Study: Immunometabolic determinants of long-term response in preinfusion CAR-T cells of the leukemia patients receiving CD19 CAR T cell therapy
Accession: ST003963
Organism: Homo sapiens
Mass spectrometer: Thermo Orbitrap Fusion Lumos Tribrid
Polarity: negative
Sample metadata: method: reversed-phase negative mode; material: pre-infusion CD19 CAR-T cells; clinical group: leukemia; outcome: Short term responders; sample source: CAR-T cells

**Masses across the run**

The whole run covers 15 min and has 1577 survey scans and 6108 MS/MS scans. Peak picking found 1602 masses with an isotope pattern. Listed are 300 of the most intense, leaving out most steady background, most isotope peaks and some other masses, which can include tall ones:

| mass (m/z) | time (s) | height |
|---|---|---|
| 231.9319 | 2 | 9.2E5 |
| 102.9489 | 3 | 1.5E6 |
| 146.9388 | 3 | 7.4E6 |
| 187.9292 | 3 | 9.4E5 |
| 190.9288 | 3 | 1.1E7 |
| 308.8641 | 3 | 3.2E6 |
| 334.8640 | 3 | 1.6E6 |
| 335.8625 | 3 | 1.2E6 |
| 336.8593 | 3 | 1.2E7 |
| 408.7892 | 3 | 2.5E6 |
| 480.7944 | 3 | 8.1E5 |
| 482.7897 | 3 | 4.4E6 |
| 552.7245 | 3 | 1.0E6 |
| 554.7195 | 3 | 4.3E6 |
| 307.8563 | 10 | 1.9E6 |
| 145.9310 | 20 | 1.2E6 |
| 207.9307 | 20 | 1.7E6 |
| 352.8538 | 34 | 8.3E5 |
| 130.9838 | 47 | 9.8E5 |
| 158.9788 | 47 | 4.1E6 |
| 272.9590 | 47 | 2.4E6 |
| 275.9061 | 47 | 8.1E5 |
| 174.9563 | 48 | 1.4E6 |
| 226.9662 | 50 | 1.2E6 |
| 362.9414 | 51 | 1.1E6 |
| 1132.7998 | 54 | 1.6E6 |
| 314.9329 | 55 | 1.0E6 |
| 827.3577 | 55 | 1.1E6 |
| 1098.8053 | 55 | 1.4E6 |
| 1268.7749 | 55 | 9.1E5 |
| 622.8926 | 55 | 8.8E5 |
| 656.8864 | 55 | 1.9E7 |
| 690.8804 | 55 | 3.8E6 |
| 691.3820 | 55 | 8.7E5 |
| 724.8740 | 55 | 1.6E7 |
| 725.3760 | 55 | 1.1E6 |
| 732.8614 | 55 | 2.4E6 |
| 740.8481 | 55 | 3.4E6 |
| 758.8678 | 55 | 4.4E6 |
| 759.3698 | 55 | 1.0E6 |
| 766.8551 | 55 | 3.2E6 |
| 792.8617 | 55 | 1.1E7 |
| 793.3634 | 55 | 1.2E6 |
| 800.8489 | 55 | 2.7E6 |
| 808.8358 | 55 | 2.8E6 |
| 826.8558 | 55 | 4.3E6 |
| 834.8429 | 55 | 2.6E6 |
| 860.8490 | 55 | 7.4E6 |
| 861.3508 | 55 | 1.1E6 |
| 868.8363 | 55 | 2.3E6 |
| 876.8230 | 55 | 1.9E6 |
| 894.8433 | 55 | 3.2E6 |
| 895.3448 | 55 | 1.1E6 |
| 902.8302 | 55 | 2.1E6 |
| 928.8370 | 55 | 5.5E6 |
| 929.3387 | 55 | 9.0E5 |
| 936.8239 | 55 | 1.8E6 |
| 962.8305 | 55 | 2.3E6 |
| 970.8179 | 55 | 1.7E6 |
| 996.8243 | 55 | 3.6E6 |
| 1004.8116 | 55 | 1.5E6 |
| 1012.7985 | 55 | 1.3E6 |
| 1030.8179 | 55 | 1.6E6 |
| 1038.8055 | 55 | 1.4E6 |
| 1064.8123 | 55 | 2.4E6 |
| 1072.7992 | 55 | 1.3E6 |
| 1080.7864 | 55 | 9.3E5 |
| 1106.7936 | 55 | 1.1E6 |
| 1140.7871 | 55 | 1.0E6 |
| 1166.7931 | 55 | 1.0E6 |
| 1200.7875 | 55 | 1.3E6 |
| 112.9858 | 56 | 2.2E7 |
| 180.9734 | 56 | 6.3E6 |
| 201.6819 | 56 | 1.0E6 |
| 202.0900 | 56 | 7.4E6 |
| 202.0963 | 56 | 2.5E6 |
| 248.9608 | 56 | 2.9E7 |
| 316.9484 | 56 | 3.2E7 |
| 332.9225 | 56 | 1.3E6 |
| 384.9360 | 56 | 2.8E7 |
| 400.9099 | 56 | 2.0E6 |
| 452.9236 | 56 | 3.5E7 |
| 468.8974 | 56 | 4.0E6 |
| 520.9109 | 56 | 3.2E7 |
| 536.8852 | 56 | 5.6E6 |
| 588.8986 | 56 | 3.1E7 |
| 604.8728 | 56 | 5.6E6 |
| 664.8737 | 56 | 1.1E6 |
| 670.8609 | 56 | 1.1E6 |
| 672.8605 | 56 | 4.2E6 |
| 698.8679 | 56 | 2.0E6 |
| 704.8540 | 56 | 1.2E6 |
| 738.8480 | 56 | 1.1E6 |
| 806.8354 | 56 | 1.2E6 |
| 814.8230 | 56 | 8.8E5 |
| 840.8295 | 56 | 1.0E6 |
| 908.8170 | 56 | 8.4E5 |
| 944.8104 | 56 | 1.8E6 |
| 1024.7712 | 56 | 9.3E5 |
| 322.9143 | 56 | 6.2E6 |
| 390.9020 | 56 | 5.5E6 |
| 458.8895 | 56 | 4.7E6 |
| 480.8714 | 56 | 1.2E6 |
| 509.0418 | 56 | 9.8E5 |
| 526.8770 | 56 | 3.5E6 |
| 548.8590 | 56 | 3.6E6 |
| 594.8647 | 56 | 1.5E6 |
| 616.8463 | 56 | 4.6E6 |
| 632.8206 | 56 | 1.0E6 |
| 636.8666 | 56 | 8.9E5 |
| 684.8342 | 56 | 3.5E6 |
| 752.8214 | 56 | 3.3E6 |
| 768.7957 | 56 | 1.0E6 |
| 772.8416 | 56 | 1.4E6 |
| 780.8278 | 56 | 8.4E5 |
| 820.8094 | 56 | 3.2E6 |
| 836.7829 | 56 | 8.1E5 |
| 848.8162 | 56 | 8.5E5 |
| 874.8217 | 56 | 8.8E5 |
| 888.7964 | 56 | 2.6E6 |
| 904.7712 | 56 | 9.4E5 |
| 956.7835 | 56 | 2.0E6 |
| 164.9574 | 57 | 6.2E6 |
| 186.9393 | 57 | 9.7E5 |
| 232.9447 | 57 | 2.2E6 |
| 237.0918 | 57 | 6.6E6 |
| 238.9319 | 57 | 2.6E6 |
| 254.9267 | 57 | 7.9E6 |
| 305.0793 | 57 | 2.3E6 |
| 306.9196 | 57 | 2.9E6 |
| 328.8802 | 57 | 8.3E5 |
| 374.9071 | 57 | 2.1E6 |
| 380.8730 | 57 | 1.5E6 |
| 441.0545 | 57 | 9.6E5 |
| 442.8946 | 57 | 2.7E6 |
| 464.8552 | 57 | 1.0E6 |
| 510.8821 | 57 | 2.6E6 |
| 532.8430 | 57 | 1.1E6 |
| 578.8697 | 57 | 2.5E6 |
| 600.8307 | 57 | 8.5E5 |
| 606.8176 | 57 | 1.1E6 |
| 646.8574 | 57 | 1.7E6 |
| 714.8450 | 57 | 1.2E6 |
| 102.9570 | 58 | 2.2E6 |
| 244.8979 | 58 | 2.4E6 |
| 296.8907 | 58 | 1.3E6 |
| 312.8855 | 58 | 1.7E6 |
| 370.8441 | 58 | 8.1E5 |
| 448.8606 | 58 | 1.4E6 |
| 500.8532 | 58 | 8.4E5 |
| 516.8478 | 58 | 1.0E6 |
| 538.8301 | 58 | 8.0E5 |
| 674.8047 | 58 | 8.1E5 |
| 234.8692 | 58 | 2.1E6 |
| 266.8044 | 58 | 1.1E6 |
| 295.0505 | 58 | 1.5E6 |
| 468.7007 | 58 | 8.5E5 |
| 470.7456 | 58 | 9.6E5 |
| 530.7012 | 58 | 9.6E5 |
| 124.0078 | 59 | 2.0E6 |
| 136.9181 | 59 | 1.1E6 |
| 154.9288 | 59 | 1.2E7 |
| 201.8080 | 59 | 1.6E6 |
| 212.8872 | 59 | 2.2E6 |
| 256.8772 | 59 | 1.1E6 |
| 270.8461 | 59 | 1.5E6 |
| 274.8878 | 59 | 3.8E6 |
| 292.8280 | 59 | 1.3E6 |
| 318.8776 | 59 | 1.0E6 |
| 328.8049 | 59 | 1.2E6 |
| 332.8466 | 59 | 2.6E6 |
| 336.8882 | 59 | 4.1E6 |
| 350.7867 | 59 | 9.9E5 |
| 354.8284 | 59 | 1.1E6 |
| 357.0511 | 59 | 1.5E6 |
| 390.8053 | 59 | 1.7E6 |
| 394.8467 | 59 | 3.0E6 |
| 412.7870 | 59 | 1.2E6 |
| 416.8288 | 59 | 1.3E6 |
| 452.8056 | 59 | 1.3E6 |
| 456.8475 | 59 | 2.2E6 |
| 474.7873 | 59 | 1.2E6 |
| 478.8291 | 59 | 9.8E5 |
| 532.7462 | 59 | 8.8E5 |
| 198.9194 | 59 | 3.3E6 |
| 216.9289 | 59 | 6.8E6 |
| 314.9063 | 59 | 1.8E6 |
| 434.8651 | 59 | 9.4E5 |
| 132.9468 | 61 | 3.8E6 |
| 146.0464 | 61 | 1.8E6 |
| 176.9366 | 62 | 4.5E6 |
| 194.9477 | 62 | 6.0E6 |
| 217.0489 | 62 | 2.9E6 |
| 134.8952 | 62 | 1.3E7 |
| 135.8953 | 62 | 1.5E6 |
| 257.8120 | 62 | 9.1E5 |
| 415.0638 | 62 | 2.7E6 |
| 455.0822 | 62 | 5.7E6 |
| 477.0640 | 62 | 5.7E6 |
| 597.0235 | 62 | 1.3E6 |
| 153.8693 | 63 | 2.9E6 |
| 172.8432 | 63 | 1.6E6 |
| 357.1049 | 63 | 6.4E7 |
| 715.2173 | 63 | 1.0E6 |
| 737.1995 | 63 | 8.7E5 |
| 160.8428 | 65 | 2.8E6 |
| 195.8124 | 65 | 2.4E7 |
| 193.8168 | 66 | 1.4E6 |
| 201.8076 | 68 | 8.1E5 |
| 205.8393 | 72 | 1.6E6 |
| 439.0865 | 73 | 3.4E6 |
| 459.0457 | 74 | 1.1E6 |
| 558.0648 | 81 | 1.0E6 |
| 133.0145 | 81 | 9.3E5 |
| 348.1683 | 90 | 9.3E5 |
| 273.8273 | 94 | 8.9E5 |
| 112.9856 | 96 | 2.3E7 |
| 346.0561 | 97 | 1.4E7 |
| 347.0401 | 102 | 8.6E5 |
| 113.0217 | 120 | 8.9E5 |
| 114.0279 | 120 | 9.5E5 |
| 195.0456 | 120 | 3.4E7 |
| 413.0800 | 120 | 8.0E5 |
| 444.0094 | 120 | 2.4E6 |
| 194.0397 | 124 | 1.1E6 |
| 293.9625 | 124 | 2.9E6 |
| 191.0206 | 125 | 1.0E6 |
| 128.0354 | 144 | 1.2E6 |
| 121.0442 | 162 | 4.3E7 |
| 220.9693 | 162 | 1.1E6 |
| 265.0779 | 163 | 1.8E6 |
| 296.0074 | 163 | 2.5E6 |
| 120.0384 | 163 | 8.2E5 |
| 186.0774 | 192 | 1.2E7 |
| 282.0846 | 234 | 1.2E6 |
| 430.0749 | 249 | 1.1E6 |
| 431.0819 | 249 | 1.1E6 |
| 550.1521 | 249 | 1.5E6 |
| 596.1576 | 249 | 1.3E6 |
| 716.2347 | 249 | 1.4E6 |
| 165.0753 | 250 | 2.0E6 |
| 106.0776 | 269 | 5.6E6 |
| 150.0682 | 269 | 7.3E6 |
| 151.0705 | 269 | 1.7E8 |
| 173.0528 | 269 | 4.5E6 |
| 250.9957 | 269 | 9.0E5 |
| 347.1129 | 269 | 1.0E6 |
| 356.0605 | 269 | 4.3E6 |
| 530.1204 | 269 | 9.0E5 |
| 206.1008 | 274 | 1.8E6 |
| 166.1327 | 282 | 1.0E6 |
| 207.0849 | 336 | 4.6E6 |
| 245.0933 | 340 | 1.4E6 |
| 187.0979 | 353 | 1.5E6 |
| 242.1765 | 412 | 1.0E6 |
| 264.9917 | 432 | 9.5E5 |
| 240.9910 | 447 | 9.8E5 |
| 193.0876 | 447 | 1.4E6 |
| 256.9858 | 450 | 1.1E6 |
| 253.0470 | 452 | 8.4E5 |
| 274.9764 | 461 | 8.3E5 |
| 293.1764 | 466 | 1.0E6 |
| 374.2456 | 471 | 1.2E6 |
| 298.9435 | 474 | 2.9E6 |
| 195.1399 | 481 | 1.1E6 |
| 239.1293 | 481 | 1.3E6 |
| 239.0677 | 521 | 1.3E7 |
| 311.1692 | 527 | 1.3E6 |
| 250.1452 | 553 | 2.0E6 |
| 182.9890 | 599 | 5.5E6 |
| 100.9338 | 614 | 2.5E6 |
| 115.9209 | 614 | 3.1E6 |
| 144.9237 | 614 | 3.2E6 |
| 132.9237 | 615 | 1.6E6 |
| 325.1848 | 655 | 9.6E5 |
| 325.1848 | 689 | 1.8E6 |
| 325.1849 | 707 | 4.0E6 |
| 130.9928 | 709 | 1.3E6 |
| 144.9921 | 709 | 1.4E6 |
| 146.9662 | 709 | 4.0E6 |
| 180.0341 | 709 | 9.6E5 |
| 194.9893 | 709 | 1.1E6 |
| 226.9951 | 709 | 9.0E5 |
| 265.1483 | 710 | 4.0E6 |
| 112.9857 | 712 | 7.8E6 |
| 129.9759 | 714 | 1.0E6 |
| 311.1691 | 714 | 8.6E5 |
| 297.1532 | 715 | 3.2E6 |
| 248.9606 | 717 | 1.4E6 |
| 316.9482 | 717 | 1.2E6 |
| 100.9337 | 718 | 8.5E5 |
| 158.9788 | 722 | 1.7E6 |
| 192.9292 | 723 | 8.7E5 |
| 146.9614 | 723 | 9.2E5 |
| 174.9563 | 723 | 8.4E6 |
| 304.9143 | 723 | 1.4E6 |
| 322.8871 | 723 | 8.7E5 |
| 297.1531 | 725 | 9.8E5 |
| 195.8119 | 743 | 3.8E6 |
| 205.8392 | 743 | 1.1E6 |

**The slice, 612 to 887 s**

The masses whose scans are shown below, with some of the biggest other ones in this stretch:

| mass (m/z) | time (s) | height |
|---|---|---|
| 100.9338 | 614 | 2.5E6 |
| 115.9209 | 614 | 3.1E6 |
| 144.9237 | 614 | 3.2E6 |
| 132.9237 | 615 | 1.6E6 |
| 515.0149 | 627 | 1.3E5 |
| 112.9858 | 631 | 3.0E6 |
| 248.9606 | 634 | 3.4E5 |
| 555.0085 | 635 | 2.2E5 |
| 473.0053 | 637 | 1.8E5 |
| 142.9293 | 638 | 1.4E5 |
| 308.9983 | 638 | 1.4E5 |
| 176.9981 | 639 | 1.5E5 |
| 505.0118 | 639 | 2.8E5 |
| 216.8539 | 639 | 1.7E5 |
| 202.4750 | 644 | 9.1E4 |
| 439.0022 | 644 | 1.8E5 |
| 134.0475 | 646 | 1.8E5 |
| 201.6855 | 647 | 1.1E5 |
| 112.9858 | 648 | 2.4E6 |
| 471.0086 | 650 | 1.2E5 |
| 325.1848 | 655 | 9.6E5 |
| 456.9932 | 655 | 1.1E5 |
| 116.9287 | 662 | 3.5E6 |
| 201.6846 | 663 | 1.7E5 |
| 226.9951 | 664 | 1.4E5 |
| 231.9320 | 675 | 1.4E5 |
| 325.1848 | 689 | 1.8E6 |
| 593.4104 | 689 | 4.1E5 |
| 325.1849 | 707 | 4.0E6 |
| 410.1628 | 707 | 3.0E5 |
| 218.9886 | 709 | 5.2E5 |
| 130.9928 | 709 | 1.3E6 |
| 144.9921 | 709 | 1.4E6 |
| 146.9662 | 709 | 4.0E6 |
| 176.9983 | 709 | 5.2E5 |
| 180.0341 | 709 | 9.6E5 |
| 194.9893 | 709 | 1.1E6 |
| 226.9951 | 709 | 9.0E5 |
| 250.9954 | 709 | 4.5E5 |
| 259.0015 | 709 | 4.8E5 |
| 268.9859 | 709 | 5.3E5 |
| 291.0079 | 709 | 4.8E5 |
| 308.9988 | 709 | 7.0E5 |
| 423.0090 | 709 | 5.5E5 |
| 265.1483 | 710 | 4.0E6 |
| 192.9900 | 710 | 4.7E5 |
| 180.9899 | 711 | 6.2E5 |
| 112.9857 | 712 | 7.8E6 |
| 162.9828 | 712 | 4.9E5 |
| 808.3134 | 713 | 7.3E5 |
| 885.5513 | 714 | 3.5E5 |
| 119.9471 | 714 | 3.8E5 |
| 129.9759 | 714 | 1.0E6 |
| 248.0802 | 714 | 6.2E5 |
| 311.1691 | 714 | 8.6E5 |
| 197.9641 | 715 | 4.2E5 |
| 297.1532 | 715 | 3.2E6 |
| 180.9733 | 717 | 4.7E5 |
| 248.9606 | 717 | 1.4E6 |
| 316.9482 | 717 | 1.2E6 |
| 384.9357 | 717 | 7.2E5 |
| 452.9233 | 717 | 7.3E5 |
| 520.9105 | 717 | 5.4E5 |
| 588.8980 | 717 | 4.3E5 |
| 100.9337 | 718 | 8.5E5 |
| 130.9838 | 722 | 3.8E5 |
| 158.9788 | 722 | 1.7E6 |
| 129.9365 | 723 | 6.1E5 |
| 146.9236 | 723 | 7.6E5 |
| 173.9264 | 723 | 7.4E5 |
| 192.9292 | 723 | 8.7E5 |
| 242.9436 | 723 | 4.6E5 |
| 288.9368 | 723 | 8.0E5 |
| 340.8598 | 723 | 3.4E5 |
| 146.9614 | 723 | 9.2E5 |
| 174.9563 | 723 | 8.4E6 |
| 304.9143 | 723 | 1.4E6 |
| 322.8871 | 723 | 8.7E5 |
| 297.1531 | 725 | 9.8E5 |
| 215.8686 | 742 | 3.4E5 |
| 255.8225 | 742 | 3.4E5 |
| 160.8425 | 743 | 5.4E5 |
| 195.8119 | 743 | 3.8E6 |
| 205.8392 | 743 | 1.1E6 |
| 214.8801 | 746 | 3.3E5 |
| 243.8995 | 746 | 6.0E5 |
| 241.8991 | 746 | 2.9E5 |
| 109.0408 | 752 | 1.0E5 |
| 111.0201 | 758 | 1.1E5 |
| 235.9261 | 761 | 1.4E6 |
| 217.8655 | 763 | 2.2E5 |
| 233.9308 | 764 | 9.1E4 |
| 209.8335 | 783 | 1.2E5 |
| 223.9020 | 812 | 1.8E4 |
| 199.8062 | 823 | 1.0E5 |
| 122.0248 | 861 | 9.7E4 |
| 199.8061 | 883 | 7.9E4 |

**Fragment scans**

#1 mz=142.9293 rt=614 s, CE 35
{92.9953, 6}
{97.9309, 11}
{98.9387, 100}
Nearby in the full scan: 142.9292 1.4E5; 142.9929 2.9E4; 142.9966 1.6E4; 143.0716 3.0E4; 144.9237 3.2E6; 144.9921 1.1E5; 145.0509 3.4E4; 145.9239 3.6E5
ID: Reads as inorganic or metal-containing ion.

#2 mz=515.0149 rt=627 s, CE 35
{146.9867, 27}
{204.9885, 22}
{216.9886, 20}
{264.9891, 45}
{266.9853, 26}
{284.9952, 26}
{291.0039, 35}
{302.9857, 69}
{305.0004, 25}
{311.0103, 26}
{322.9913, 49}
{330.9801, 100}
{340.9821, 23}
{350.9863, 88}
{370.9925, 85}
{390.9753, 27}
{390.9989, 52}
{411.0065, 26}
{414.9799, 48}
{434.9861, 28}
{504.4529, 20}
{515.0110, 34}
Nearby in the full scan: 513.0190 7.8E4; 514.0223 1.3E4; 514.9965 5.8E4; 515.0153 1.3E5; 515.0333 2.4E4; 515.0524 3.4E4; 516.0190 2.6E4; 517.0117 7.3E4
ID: Reads as metal adduct ion.

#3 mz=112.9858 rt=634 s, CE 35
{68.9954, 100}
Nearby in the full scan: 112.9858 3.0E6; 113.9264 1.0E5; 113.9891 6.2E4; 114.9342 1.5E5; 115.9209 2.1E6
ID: The ion is C2F3O2-. Class: Carboxylic acids and derivatives. May be an in-source fragment.
Assigned peaks: 68.9954: CF3-

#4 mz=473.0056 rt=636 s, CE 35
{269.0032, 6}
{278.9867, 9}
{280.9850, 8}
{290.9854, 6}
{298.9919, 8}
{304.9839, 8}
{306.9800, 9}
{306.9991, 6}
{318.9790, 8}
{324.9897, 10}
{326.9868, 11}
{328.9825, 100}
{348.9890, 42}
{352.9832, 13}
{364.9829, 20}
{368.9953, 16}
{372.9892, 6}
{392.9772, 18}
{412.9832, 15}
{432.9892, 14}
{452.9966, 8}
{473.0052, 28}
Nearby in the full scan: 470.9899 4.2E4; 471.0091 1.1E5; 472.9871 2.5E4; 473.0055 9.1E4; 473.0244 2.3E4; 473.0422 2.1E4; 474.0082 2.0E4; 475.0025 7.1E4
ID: Reads as metal adduct ion.

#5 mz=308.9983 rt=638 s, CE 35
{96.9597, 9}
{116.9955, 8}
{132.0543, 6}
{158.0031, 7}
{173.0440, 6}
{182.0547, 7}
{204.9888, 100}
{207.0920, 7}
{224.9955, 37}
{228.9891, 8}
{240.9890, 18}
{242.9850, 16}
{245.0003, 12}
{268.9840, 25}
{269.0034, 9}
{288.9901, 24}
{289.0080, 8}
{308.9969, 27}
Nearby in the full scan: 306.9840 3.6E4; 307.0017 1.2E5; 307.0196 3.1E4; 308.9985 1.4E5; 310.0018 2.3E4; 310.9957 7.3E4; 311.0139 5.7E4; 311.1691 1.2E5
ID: The ion is C7H5F7NaO4-. Another ion of the same compound would help confirm this.
Assigned peaks: 224.9955: C6H3F5NaO2-; 228.9891: C5H3F5NaO3-; 240.9890: C6H3F5NaO3-; 242.9850: C6H2F6NaO2-; 245.0003: C6H4F6NaO2-; 269.0034: C7H4F7O3-; 288.9901: C7H4F6NaO4-; 308.9969: precursor

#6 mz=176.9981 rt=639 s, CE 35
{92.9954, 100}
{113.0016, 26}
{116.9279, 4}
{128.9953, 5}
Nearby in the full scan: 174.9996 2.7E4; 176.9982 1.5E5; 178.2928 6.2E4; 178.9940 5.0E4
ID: The ion is C4H2F5O2-.
Assigned peaks: 92.9954: C3F3-; 113.0016: C3HF4-

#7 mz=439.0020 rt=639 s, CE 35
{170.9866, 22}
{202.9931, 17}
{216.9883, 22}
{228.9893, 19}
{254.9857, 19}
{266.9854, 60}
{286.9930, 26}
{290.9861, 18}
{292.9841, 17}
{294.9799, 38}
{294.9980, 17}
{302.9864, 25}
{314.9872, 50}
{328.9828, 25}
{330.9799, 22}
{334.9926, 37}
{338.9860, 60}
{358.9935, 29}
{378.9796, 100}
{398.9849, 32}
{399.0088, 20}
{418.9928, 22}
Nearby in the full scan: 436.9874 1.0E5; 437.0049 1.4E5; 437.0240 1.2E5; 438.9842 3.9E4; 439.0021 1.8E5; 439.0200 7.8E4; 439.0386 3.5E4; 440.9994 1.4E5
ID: Losses from the precursor: HF to 418.9928, C2H4O2 to 378.9796. Formula: undetermined. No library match.

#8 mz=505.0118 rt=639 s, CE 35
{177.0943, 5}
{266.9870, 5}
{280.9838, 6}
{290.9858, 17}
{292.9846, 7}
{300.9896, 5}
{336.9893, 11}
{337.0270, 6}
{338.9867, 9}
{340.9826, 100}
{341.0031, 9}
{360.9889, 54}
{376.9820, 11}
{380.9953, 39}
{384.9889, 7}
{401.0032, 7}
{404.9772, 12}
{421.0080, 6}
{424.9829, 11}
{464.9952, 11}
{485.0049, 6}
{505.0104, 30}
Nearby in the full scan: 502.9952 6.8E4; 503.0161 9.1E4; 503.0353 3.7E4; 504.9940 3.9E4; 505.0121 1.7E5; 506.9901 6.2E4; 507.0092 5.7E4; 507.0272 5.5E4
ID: Reads as inorganic or metal-containing ion. A better scan would help confirm this.

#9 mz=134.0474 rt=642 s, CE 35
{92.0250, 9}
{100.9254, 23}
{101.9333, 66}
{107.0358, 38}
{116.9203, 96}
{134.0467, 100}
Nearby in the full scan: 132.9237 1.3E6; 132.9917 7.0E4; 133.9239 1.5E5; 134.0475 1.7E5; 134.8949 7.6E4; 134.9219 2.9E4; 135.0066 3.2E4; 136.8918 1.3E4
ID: The ion is C5H4N5-. Much of the strong signal is not assigned to this ion.

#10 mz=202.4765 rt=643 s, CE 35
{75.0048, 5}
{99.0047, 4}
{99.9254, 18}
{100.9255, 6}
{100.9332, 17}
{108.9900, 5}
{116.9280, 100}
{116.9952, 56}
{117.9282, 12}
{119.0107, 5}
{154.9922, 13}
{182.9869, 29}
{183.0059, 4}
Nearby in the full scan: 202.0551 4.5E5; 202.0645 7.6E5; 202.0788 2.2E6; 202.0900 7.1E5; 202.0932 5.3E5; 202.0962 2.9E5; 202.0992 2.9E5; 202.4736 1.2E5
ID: Reads as multiply charged ion. Another ion of the same compound would help confirm this. The spectrum may be mixed.

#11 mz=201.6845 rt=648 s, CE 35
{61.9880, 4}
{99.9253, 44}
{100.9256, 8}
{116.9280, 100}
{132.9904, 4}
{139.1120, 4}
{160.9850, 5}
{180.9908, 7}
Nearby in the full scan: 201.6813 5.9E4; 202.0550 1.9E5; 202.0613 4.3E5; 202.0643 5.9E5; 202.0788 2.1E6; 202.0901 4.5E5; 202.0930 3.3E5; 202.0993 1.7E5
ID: Reads as inorganic or metal-containing ion.

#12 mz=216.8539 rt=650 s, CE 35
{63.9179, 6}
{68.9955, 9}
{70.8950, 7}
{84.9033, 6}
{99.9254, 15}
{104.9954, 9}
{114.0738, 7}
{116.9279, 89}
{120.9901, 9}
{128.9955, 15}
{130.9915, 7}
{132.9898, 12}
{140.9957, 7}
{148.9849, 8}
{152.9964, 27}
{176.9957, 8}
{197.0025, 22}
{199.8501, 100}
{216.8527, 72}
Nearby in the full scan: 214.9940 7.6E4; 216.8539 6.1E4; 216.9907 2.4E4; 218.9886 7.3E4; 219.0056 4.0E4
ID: Reads as inorganic or metal-containing ion. A better scan would help confirm this.

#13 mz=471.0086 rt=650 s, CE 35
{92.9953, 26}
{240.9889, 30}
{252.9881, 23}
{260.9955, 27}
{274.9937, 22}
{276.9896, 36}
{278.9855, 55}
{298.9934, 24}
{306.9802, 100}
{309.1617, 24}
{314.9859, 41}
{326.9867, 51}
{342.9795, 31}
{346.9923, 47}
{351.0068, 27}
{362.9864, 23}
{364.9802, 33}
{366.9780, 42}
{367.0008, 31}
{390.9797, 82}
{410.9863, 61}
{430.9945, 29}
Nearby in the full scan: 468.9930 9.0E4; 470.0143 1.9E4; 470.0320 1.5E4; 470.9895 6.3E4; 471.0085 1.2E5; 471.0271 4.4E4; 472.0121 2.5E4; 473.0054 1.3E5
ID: Reads as inorganic or metal-containing ion. A better scan would help confirm this.

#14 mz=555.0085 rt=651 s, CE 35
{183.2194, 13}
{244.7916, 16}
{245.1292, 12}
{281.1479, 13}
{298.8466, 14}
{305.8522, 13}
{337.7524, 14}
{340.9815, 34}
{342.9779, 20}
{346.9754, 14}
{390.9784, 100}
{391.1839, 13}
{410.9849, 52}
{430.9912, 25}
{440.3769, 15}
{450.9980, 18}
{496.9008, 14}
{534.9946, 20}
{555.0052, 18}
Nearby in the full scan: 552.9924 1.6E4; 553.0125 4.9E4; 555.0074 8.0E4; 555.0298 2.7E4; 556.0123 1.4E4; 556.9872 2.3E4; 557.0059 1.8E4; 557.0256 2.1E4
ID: Reads as inorganic or metal-containing ion.

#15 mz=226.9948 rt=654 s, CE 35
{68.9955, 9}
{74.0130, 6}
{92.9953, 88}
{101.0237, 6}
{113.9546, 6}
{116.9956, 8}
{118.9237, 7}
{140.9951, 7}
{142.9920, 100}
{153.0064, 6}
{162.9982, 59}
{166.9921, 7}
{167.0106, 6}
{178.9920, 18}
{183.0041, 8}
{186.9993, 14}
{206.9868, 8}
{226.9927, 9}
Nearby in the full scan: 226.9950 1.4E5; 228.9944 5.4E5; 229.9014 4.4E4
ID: The ion is C5H2F7O2-.
Assigned peaks: 68.9955: CF3-; 92.9953: C3F3-; 116.9956: C5F3-; 142.9920: C4F5-; 162.9982: C4HF6-; 166.9921: C3HF6O-; 183.0041: C4H2F7-; 226.9927: precursor

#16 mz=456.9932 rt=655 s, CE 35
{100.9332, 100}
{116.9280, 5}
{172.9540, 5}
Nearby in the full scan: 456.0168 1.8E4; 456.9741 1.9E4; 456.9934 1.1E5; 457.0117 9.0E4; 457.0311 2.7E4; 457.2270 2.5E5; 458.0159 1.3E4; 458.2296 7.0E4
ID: Reads as inorganic or metal-containing ion. The spectrum may be mixed.

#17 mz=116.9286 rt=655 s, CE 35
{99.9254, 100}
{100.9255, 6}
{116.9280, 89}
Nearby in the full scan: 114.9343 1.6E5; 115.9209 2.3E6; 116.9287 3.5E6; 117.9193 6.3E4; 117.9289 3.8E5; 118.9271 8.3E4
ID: Reads as inorganic or metal-containing ion. A better scan would help confirm this.

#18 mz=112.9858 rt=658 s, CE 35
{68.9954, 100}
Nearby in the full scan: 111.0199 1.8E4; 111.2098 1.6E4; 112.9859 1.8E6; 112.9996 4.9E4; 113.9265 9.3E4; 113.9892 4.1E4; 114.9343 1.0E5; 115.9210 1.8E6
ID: Ion C2F3O2-, likely [M-H]- of C2HF3O2; structure open. Class: Carboxylic acids and derivatives. A better scan would help confirm this.
Chance of each structure for C2HF3O2 [M-H]-: Trifluoroacetic acid, O=C(O)C(F)(F)F 0.48; 2,2-difluoro-2-hydroxyacetyl fluoride, O=C(F)C(O)(F)F 0.09; 3,3,4-trifluorodioxetane, FC1OOC1(F)F 0.04; something else 0.39
Assigned peaks: 68.9954: CF3-

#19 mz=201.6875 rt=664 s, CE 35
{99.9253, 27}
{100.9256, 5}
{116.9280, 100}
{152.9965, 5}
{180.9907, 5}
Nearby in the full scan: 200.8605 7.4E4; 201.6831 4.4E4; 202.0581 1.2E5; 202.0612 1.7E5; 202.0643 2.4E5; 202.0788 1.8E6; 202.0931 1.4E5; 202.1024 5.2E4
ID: Reads as inorganic or metal-containing ion.

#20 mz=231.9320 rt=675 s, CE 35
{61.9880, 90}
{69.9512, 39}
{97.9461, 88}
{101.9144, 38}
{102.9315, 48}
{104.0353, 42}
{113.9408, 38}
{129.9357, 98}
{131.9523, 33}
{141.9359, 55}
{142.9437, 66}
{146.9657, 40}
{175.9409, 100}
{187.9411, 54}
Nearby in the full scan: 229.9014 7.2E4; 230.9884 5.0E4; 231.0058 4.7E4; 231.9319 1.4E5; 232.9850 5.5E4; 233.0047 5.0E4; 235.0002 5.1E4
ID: Reads as inorganic or metal-containing ion.

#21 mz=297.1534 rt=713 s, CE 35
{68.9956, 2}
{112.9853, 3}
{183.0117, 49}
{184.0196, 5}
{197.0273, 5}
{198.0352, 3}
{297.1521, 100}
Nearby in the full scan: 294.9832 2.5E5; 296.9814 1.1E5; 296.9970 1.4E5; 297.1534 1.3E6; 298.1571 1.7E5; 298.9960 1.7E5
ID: Ion C16H25O3S-, likely [M-H]- of C16H26O3S; structure open. Class: Benzene and substituted derivatives.
Chance of each structure for C16H26O3S [M-H]-: 4-decan-3-ylbenzenesulfonic acid, CCCCCCCC(CC)c1ccc(S(=O)(=O)O)cc1 0.16; 4-decan-2-ylbenzenesulfonic acid, CCCCCCCCC(C)c1ccc(S(=O)(=O)O)cc1 0.07; 4-decylbenzenesulfonic acid, CCCCCCCCCCc1ccc(S(=O)(=O)O)cc1 0.05; 4-decan-5-ylbenzenesulfonic acid, CCCCCC(CCCC)c1ccc(S(=O)(=O)O)cc1 0.04; C10-LAS, CCCCCCC(CCC)c1ccc(S(=O)(=O)O)cc1 0.04; something else 0.64
Assigned peaks: 183.0117: C8H7O3S-; 197.0273: C9H9O3S-; 297.1521: precursor

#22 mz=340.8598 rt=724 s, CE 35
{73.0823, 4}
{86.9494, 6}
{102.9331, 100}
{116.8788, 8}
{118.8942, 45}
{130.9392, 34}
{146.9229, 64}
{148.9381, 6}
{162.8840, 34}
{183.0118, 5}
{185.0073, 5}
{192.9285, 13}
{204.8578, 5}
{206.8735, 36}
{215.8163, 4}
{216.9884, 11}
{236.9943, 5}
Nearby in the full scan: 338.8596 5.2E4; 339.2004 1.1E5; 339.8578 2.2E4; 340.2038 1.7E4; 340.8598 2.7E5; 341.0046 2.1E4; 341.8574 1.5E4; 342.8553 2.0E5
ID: Reads as inorganic or metal-containing ion.

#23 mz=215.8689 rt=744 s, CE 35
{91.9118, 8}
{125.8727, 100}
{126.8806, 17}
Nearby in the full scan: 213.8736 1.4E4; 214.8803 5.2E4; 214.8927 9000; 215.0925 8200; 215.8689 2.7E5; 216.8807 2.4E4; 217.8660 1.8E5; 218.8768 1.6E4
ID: Reads as inorganic or metal-containing ion.

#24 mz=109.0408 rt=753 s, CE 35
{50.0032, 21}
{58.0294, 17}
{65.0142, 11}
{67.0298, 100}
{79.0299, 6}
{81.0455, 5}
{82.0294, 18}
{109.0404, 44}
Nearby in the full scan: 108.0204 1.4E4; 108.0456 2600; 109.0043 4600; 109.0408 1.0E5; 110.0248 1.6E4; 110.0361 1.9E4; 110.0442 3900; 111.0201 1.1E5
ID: Ion C5H5N2O-, likely [M-H]- of C5H6N2O; structure open.
Chance of each structure for C5H6N2O [M-H]-: N-[(Z)-2-cyanoethenyl]acetamide, CC(=O)NC=CC#N 0.30; N-(1-cyanoethenyl)acetamide, C=C(C#N)NC(C)=O 0.12; 1-Acetylimidazole, CC(=O)n1ccnc1 0.04; something else 0.54
Assigned peaks: 50.0032: C3N-; 65.0142: C3HN2-; 67.0298: C3H3N2-; 79.0299: C4H3N2-; 81.0455: C4H5N2-; 82.0294: C4H4NO-; 109.0404: precursor

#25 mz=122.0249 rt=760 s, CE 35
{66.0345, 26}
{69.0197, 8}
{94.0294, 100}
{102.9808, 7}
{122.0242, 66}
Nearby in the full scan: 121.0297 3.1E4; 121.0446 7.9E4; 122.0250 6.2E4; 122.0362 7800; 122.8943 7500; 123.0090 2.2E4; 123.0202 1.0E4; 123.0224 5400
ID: Ion C6H4NO2-, likely [M-H]- of C6H5NO2; structure open.
Chance of each structure for C6H5NO2 [M-H]-: 3-Hydroxyisonicotinaldehyde, O=Cc1ccncc1O 0.07; 4-oxo-1H-pyridine-2-carbaldehyde, O=Cc1cc(=O)cc[nH]1 0.04; 4-oxo-3H-pyridine-2-carbaldehyde, O=CC1=NC=CC(=O)C1 0.03; 1H-pyrrole-2,5-dicarbaldehyde, O=Cc1ccc(C=O)[nH]1 0.03; something else 0.83
Assigned peaks: 66.0345: C4H4N-; 94.0294: C5H4NO-; 122.0242: precursor

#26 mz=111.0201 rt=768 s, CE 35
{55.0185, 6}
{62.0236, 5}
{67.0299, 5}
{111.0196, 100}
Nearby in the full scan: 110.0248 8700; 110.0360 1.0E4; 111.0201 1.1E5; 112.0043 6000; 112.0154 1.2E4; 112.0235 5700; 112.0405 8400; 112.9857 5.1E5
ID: Ion C4H3N2O2-, likely [M-H]- of C4H4N2O2; structure open.
Chance of each structure for C4H4N2O2 [M-H]-: 3H-imidazole-4-carboxylic acid, O=C(O)c1c[nH]cn1 0.33; 1H-pyrazole-5-carboxylic acid, O=C(O)c1cc[nH]n1 0.08; something else 0.59
Assigned peaks: 55.0185: C3H3O-; 67.0299: C3H3N2-; 111.0196: precursor

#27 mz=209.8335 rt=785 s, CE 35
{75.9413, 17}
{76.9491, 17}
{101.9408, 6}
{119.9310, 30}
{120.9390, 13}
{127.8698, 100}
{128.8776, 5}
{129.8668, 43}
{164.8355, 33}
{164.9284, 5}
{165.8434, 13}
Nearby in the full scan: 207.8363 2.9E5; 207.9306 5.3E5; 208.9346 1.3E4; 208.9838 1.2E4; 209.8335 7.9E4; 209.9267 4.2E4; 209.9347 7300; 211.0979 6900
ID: Reads as inorganic or metal-containing ion.

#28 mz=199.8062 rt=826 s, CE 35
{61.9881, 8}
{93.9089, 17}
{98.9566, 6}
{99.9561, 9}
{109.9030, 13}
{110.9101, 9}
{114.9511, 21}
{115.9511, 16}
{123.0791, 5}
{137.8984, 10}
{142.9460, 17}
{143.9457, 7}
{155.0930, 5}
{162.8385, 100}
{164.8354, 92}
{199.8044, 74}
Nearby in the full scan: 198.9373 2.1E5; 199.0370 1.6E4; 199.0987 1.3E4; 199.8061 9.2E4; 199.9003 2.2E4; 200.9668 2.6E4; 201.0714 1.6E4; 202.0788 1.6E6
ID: Reads as inorganic or metal-containing ion. A better scan would help confirm this.

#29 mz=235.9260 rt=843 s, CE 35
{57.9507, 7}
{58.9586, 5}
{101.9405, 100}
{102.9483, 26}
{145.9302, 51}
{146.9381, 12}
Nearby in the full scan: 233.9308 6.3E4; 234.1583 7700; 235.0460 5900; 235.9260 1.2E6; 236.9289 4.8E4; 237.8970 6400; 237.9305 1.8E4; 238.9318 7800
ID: Reads as inorganic or metal-containing ion.

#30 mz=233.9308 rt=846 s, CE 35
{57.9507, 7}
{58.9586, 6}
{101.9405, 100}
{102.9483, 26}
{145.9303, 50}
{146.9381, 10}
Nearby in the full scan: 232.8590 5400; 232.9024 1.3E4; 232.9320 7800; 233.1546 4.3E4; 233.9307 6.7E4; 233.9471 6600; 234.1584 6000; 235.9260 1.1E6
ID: Reads as inorganic or metal-containing ion.

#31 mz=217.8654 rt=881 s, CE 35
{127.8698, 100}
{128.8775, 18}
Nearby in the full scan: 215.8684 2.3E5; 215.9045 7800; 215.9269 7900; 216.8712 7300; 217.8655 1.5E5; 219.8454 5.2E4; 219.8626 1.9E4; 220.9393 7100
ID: Reads as inorganic or metal-containing ion.

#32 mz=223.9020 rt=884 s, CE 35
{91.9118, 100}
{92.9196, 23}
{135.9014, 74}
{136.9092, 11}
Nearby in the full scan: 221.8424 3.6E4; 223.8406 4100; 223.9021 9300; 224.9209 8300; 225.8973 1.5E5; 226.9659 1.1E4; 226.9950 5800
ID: Reads as inorganic or metal-containing ion.

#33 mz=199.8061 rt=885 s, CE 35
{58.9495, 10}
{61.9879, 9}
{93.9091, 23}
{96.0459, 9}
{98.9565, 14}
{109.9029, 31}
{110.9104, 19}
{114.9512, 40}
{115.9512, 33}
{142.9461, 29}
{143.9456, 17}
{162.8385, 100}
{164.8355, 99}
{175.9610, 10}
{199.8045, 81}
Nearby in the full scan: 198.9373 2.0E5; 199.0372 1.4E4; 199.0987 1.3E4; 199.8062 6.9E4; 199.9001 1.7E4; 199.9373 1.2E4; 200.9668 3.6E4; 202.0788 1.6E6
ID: Reads as inorganic or metal-containing ion.

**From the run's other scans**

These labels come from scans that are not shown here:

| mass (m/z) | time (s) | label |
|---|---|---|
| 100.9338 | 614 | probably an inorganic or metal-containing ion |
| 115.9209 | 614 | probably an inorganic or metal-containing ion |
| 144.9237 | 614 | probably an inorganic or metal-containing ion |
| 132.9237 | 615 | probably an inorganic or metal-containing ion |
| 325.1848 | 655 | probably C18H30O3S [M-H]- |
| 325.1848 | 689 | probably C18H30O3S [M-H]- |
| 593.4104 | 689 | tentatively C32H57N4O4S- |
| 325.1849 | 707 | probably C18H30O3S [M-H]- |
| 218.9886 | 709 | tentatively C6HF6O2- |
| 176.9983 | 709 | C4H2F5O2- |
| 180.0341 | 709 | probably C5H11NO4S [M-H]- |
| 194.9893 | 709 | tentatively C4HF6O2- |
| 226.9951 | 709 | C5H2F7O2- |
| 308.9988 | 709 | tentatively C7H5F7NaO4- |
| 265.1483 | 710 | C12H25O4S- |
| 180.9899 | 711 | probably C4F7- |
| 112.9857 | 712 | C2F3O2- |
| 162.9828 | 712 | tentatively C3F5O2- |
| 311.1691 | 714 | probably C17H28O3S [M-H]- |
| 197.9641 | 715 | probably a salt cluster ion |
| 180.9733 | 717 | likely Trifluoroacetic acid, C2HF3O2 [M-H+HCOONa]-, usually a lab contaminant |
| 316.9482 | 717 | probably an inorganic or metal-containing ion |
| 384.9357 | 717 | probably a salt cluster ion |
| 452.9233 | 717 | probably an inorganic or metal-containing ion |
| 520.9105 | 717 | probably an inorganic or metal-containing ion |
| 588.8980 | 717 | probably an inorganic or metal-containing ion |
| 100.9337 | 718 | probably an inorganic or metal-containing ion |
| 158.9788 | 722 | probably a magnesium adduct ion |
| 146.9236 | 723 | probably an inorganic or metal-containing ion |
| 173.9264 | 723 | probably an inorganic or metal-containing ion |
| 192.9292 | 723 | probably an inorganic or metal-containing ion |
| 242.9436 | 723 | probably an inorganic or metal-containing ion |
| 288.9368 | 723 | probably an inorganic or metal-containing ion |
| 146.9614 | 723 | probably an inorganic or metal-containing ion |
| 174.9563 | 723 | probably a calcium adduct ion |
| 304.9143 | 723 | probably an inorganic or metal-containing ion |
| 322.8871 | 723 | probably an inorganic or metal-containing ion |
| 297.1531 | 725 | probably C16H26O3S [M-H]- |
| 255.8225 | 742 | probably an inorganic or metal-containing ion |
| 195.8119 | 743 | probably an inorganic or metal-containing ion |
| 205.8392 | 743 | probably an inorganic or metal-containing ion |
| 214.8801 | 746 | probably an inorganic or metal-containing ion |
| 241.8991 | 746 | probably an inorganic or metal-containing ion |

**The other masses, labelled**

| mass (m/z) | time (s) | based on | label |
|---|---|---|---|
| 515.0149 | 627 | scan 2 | probably a metal adduct ion |
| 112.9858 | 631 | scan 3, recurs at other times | C2F3O2- (perhaps background, or a peak's tail) |
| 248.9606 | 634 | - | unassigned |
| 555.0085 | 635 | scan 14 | probably an inorganic or metal-containing ion |
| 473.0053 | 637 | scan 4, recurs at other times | probably a metal adduct ion (perhaps background, or a peak's tail) |
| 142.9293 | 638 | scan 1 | probably an inorganic or metal-containing ion |
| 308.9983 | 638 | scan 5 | probably C7H5F7NaO4- |
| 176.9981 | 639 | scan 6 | C4H2F5O2- |
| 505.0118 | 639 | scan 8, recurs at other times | probably an inorganic or metal-containing ion (perhaps background, or a peak's tail) |
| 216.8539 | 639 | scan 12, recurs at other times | probably an inorganic or metal-containing ion (perhaps background, or a peak's tail) |
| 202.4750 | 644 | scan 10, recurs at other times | probably a multiply charged ion (perhaps background, or a peak's tail) |
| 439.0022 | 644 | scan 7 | unassigned |
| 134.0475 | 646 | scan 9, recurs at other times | probably C5H4N5- (the spectrum may be mixed) (perhaps background, or a peak's tail) |
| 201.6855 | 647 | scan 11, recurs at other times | probably an inorganic or metal-containing ion (perhaps background, or a peak's tail) |
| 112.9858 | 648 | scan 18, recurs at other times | probably C2HF3O2 [M-H]- (perhaps background, or a peak's tail) |
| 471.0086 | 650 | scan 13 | probably an inorganic or metal-containing ion |
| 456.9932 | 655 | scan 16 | probably an inorganic or metal-containing ion |
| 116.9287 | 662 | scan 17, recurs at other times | probably an inorganic or metal-containing ion (perhaps background, or a peak's tail) |
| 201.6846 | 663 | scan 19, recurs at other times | probably an inorganic or metal-containing ion (perhaps background, or a peak's tail) |
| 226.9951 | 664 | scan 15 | C5H2F7O2- |
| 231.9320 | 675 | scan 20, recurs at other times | probably an inorganic or metal-containing ion (perhaps background, or a peak's tail) |
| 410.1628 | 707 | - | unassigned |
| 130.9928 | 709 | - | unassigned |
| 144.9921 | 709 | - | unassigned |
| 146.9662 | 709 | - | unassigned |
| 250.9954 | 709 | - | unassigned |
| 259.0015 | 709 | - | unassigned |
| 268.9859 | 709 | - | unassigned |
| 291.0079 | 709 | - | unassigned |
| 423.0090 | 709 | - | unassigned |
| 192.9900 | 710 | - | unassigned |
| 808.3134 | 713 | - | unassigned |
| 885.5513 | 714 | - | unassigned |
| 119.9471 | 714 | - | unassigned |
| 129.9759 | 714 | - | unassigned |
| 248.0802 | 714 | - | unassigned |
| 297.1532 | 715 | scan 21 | probably C16H26O3S [M-H]- |
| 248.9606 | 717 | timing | probably [2M+Na-2H]- of the molecule that gives 180.9733 (likely Trifluoroacetic acid), usually a lab contaminant |
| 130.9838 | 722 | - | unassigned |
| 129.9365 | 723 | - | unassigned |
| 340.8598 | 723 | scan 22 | probably an inorganic or metal-containing ion |
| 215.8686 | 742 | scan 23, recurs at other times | probably an inorganic or metal-containing ion (perhaps background, or a peak's tail) |
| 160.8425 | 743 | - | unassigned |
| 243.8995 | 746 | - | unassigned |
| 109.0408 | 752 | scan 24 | probably C5H6N2O [M-H]- |
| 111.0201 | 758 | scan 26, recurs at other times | probably C4H4N2O2 [M-H]- (perhaps background, or a peak's tail) |
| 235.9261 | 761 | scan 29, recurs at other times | probably an inorganic or metal-containing ion (perhaps background, or a peak's tail) |
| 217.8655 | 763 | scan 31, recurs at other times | probably an inorganic or metal-containing ion (perhaps background, or a peak's tail) |
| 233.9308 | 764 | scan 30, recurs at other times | probably an inorganic or metal-containing ion (perhaps background, or a peak's tail) |
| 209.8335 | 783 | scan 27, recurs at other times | probably an inorganic or metal-containing ion (perhaps background, or a peak's tail) |
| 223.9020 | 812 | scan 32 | probably an inorganic or metal-containing ion |
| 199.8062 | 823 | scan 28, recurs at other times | probably an inorganic or metal-containing ion (perhaps background, or a peak's tail) |
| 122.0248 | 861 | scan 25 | probably C6H5NO2 [M-H]- |
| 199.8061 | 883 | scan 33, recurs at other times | probably an inorganic or metal-containing ion (perhaps background, or a peak's tail) |

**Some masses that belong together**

- At 717 s, 2 masses probably come from one molecule, likely Trifluoroacetic acid (C2HF3O2), usually a lab contaminant: 180.9733 [M-H+HCOONa]- and 248.9606 [2M+Na-2H]-.